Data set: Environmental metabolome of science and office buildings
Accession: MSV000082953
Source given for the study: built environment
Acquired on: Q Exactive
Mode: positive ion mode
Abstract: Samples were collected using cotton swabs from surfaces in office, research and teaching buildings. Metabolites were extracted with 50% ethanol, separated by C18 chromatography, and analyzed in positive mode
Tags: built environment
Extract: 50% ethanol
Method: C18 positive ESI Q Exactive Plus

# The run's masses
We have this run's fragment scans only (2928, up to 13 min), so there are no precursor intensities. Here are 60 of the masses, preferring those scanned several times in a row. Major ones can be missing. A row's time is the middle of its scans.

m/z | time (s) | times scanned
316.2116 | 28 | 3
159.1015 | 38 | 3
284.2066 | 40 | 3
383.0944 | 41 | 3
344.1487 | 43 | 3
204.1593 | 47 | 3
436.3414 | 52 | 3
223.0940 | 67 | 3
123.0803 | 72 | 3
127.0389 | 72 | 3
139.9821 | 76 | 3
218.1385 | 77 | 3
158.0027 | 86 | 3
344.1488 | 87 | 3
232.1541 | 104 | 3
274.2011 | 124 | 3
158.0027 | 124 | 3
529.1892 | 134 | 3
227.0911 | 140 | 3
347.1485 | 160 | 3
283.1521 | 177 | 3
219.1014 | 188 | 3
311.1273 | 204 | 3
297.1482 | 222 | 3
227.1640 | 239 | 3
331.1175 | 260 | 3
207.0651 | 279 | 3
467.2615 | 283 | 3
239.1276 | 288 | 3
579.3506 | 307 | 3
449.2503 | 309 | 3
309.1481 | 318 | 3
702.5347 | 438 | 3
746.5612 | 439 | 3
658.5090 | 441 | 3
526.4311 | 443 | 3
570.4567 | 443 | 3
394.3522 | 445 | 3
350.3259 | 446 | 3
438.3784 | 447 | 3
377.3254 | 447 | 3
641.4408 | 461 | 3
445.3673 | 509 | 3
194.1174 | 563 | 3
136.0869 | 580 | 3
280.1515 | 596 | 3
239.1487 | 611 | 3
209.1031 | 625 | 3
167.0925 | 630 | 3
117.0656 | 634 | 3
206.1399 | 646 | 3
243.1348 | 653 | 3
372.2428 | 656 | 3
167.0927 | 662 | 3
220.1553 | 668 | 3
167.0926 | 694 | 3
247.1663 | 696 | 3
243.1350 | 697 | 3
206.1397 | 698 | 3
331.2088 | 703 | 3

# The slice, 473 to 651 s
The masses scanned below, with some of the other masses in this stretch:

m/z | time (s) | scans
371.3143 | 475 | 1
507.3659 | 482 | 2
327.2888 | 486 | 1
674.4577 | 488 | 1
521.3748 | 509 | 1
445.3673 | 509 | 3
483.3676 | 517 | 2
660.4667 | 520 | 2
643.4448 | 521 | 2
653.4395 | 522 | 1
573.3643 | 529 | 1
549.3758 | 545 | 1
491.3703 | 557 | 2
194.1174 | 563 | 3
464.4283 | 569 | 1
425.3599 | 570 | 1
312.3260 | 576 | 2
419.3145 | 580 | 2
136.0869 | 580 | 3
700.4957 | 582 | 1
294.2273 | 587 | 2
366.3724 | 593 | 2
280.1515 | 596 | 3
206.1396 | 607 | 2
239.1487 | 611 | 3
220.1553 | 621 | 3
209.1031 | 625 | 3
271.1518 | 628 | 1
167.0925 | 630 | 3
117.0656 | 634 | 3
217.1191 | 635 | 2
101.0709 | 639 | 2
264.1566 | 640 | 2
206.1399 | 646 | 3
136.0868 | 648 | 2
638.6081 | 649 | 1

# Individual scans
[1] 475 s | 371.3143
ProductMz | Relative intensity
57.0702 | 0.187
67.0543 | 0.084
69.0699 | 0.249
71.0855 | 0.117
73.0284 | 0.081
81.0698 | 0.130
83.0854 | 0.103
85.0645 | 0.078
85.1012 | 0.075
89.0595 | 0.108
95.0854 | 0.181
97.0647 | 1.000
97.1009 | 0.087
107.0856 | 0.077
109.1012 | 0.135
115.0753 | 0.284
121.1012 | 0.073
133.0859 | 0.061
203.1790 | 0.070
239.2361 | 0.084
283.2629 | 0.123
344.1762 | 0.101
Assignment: C22H43O4+; most likely C22H42O4 as [M+H]+. No structure assigned. (p = 0.86).
Peak assignments: 57.0702: C4H9+ | 67.0543: C5H7+ | 69.0699: C5H9+ | 71.0855: C5H11+ | 73.0284: C3H5O2+ | 81.0698: C6H9+ | 83.0854: C6H11+ | 85.0645: C5H9O+ | 85.1012: C6H13+ | 95.0854: C7H11+ | 97.0647: C6H9O+ | 97.1009: C7H13+ | 107.0856: C8H11+ | 109.1012: C8H13+ | 115.0753: C6H11O2+ | 121.1012: C9H13+ | 203.1790: C15H23+ | 239.2361: C16H31O+ | 283.2629: C18H35O2+ (loss of C4H8O2)

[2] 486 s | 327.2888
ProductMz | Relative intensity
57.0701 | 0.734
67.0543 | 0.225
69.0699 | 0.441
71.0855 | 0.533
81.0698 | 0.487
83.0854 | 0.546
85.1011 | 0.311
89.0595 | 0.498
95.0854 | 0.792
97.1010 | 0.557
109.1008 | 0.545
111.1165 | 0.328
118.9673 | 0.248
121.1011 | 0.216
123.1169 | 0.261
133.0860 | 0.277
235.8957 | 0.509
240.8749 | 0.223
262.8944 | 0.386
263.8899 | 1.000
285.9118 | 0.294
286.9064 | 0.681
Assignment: The ion is C20H39O3+. This scan alone may not settle the call. (p = 0.93).
Peak assignments: 57.0701: C4H9+ | 67.0543: C5H7+ | 69.0699: C5H9+ | 71.0855: C5H11+ | 81.0698: C6H9+ | 83.0854: C6H11+ | 85.1011: C6H13+ | 95.0854: C7H11+ | 97.1010: C7H13+ | 109.1008: C8H13+ | 111.1165: C8H15+ | 121.1011: C9H13+ | 123.1169: C9H15+

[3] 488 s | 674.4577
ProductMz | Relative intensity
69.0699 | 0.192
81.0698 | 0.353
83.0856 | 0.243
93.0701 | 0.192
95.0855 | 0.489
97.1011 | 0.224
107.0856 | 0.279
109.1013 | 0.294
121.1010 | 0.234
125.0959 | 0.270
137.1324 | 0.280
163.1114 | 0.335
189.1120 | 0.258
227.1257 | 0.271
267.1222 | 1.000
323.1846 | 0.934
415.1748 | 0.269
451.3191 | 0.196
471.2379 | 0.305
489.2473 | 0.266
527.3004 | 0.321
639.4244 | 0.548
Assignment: Fragments with one fitting formula: 163.1114 C11H15O+, 137.1324 C10H17+, 125.0959 C8H13O+, 121.1010 C9H13+, 109.1013 C8H13+, 107.0856 C8H11+, 97.1011 C7H13+, 95.0855 C7H11+, 93.0701 C7H9+, 83.0856 C6H11+, 81.0698 C6H9+, 69.0699 C5H9+. No formula scored well. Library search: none.

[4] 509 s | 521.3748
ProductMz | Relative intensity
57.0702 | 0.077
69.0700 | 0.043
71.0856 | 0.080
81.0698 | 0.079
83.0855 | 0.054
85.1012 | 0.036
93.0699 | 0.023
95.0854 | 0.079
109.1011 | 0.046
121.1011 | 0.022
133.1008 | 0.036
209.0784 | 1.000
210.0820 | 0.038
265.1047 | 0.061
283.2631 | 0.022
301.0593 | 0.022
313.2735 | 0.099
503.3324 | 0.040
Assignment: Fragments with one fitting formula: 95.0854 C7H11+, 83.0855 C6H11+, 81.0698 C6H9+, 71.0856 C5H11+, 57.0702 C4H9+. No formula scored well. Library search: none.

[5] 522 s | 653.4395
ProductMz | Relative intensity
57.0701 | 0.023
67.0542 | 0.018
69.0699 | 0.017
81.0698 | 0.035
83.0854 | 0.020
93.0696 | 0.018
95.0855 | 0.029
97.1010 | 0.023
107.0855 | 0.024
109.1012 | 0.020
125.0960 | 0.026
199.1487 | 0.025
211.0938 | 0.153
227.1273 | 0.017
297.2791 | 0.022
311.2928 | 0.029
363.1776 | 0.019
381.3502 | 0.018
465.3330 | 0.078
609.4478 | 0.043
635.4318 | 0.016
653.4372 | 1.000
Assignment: C38H62NaO7+; most likely C38H62O7 as [M+Na]+. No structure assigned. Another ion of the same compound would help confirm this. (p = 0.85).
Peak assignments: 57.0701: C4H9+ | 67.0542: C5H7+ | 69.0699: C5H9+ | 81.0698: C6H9+ | 83.0854: C6H11+ | 93.0696: C7H9+ | 95.0855: C7H11+ | 97.1010: C7H13+ | 107.0855: C8H11+ | 109.1012: C8H13+ | 125.0960: C8H13O+ | 199.1487: C15H19+ | 211.0938: C9H16NaO4+ | 227.1273: C12H19O4+ | 297.2791: C19H37O2+ | 363.1776: C18H28NaO6+ | 381.3502: C28H45+ | 465.3330: C29H46NaO3+ | 609.4478: C37H62NaO5+ (loss of CO2) | 653.4372: C38H62NaO7+ precursor

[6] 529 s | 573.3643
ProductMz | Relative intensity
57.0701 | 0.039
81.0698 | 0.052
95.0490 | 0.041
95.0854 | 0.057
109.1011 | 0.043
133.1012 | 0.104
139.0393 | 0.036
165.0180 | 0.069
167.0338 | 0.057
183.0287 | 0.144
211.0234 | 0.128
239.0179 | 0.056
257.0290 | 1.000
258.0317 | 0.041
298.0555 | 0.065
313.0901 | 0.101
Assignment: Fragments with one fitting formula: 133.1012 C10H13+, 95.0854 C7H11+, 81.0698 C6H9+. No formula scored well. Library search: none.

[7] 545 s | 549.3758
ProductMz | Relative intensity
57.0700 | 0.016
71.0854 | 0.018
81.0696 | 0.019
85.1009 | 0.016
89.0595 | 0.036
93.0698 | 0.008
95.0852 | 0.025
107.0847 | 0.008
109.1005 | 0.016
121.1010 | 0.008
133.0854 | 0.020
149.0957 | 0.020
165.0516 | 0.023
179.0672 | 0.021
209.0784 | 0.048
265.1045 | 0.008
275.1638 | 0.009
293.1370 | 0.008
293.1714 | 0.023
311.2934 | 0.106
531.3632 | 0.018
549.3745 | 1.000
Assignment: Fragments with one fitting formula: 149.0957 C10H13O+, 133.0854 C6H13O3+, 121.1010 C9H13+, 95.0852 C7H11+, 93.0698 C7H9+, 89.0595 C4H9O2+, 85.1009 C6H13+, 81.0696 C6H9+, 71.0854 C5H11+, 57.0700 C4H9+. Candidate ion formulas, none certain: C30H54NaO7+, score 0.46. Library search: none.

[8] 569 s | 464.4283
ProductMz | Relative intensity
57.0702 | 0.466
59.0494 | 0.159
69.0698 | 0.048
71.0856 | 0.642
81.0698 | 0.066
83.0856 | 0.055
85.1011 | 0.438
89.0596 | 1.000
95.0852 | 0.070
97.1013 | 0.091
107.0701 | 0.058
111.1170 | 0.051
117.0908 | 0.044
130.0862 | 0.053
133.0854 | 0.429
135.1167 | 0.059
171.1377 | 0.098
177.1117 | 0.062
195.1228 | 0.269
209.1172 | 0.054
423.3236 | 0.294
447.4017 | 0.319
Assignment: [M+NH4]+ of C26H54O5; a weak lead is 2-[2-[2-(2-octadecoxyethoxy)ethoxy]ethoxy]ethanol, CCCCCCCCCCCCCCCCCCOCCOCCOCCOCCO or something close to it. (p = 0.52). Class: Organooxygen compounds.
Peak assignments: 57.0702: C4H9+ | 59.0494: C3H7O+ | 69.0698: C5H9+ | 71.0856: C5H11+ | 81.0698: C6H9+ | 83.0856: C6H11+ | 85.1011: C6H13+ | 95.0852: C7H11+ | 97.1013: C7H13+ | 107.0701: C4H11O3+ | 111.1170: C8H15+ | 117.0908: C6H13O2+ | 135.1167: C10H15+ | 171.1377: C10H19O2+ | 195.1228: C8H19O5+
Chance of each structure for C26H54O5 [M+NH4]+: 2-[2-[2-(2-octadecoxyethoxy)ethoxy]ethoxy]ethanol, CCCCCCCCCCCCCCCCCCOCCOCCOCCOCCO (0.42) | something else (0.58)

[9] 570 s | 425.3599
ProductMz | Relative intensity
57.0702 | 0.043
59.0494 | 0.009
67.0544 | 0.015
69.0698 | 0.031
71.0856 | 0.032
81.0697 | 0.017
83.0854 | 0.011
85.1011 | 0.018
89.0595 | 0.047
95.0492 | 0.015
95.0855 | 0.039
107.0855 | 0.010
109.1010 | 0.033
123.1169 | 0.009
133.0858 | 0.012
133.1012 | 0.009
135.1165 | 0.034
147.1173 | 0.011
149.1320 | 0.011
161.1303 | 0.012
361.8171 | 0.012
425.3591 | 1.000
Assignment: C24H50NaO4+; most likely C24H50O4 as [M+Na]+. No structure assigned. (p = 0.79).
Peak assignments: 57.0702: C4H9+ | 59.0494: C3H7O+ | 67.0544: C5H7+ | 69.0698: C5H9+ | 71.0856: C5H11+ | 81.0697: C6H9+ | 83.0854: C6H11+ | 85.1011: C6H13+ | 95.0492: C6H7O+ | 95.0855: C7H11+ | 107.0855: C8H11+ | 109.1010: C8H13+ | 123.1169: C9H15+ | 133.1012: C10H13+ | 135.1165: C10H15+ | 147.1173: C11H15+ | 149.1320: C11H17+ | 425.3591: C24H50NaO4+ precursor

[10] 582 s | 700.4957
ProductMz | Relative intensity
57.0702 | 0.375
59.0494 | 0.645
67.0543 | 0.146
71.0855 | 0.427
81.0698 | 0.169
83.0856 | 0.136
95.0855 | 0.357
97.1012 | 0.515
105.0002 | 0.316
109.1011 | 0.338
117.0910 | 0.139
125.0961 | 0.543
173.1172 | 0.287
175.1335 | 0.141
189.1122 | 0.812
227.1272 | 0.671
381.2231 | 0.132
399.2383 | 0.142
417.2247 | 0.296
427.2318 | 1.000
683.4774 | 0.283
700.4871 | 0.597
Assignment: Fragments with one fitting formula: 173.1172 C9H17O3+, 125.0961 C8H13O+, 117.0910 C6H13O2+, 109.1011 C8H13+, 97.1012 C7H13+, 95.0855 C7H11+, 83.0856 C6H11+, 81.0698 C6H9+, 71.0855 C5H11+, 67.0543 C5H7+, 59.0494 C3H7O+, 57.0702 C4H9+. No formula scored well. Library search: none.

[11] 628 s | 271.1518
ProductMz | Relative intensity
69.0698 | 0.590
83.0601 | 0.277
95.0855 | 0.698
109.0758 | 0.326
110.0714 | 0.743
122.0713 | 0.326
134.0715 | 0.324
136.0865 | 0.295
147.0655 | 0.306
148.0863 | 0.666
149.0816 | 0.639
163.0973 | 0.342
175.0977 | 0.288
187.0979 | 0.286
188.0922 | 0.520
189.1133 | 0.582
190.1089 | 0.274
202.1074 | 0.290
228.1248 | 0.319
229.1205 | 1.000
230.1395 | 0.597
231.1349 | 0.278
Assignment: Fragments with one fitting formula: 163.0973 C8H11N4+, 149.0816 C7H9N4+, 148.0863 C8H10N3+, 147.0655 C6H11O4+, 136.0865 C7H10N3+, 134.0715 C7H8N3+, 122.0713 C6H8N3+, 110.0714 C5H8N3+, 109.0758 C6H9N2+, 95.0855 C7H11+, 83.0601 C4H7N2+, 69.0698 C5H9+. No formula scored well. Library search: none.

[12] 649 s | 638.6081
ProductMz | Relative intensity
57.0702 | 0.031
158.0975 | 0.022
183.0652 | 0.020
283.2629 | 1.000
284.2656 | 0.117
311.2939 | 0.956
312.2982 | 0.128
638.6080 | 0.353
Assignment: Tentative composition C40H80NO4+. (p = 0.85).
Peak assignments: 283.2629: C18H35O2+ | 311.2939: C20H39O2+ | 638.6080: C40H80NO4+ precursor

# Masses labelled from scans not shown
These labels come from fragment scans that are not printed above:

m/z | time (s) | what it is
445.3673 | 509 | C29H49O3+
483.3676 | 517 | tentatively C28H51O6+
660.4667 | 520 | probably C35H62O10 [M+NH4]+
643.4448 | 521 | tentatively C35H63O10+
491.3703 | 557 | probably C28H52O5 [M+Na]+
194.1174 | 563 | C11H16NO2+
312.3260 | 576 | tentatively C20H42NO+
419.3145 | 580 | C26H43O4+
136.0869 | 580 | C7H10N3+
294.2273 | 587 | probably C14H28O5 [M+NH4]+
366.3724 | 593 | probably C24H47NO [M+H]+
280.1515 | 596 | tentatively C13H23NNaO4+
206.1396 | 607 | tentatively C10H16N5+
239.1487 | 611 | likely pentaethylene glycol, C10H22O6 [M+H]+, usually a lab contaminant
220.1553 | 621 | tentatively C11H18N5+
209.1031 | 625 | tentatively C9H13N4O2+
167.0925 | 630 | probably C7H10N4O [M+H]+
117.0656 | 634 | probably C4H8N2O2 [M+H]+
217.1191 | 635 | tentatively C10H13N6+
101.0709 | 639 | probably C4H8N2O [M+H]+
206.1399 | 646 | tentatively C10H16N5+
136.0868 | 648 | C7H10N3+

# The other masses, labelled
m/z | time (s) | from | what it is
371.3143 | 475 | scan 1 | probably C22H42O4 [M+H]+
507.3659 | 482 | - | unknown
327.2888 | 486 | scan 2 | probably C20H39O3+
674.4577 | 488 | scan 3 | unknown
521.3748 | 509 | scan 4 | unknown
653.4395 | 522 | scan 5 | probably C38H62O7 [M+Na]+
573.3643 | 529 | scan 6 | unknown
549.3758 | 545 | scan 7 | unknown
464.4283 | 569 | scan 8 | tentatively 2-[2-[2-(2-octadecoxyethoxy)ethoxy]ethoxy]ethanol or an isomer, C26H54O5 [M+NH4]+, usually a lab contaminant
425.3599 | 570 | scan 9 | probably C24H50O4 [M+Na]+
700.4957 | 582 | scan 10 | unknown
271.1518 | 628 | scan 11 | unknown
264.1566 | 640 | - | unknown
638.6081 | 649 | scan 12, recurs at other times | tentatively C40H80NO4+ (perhaps background, or a peak's tail)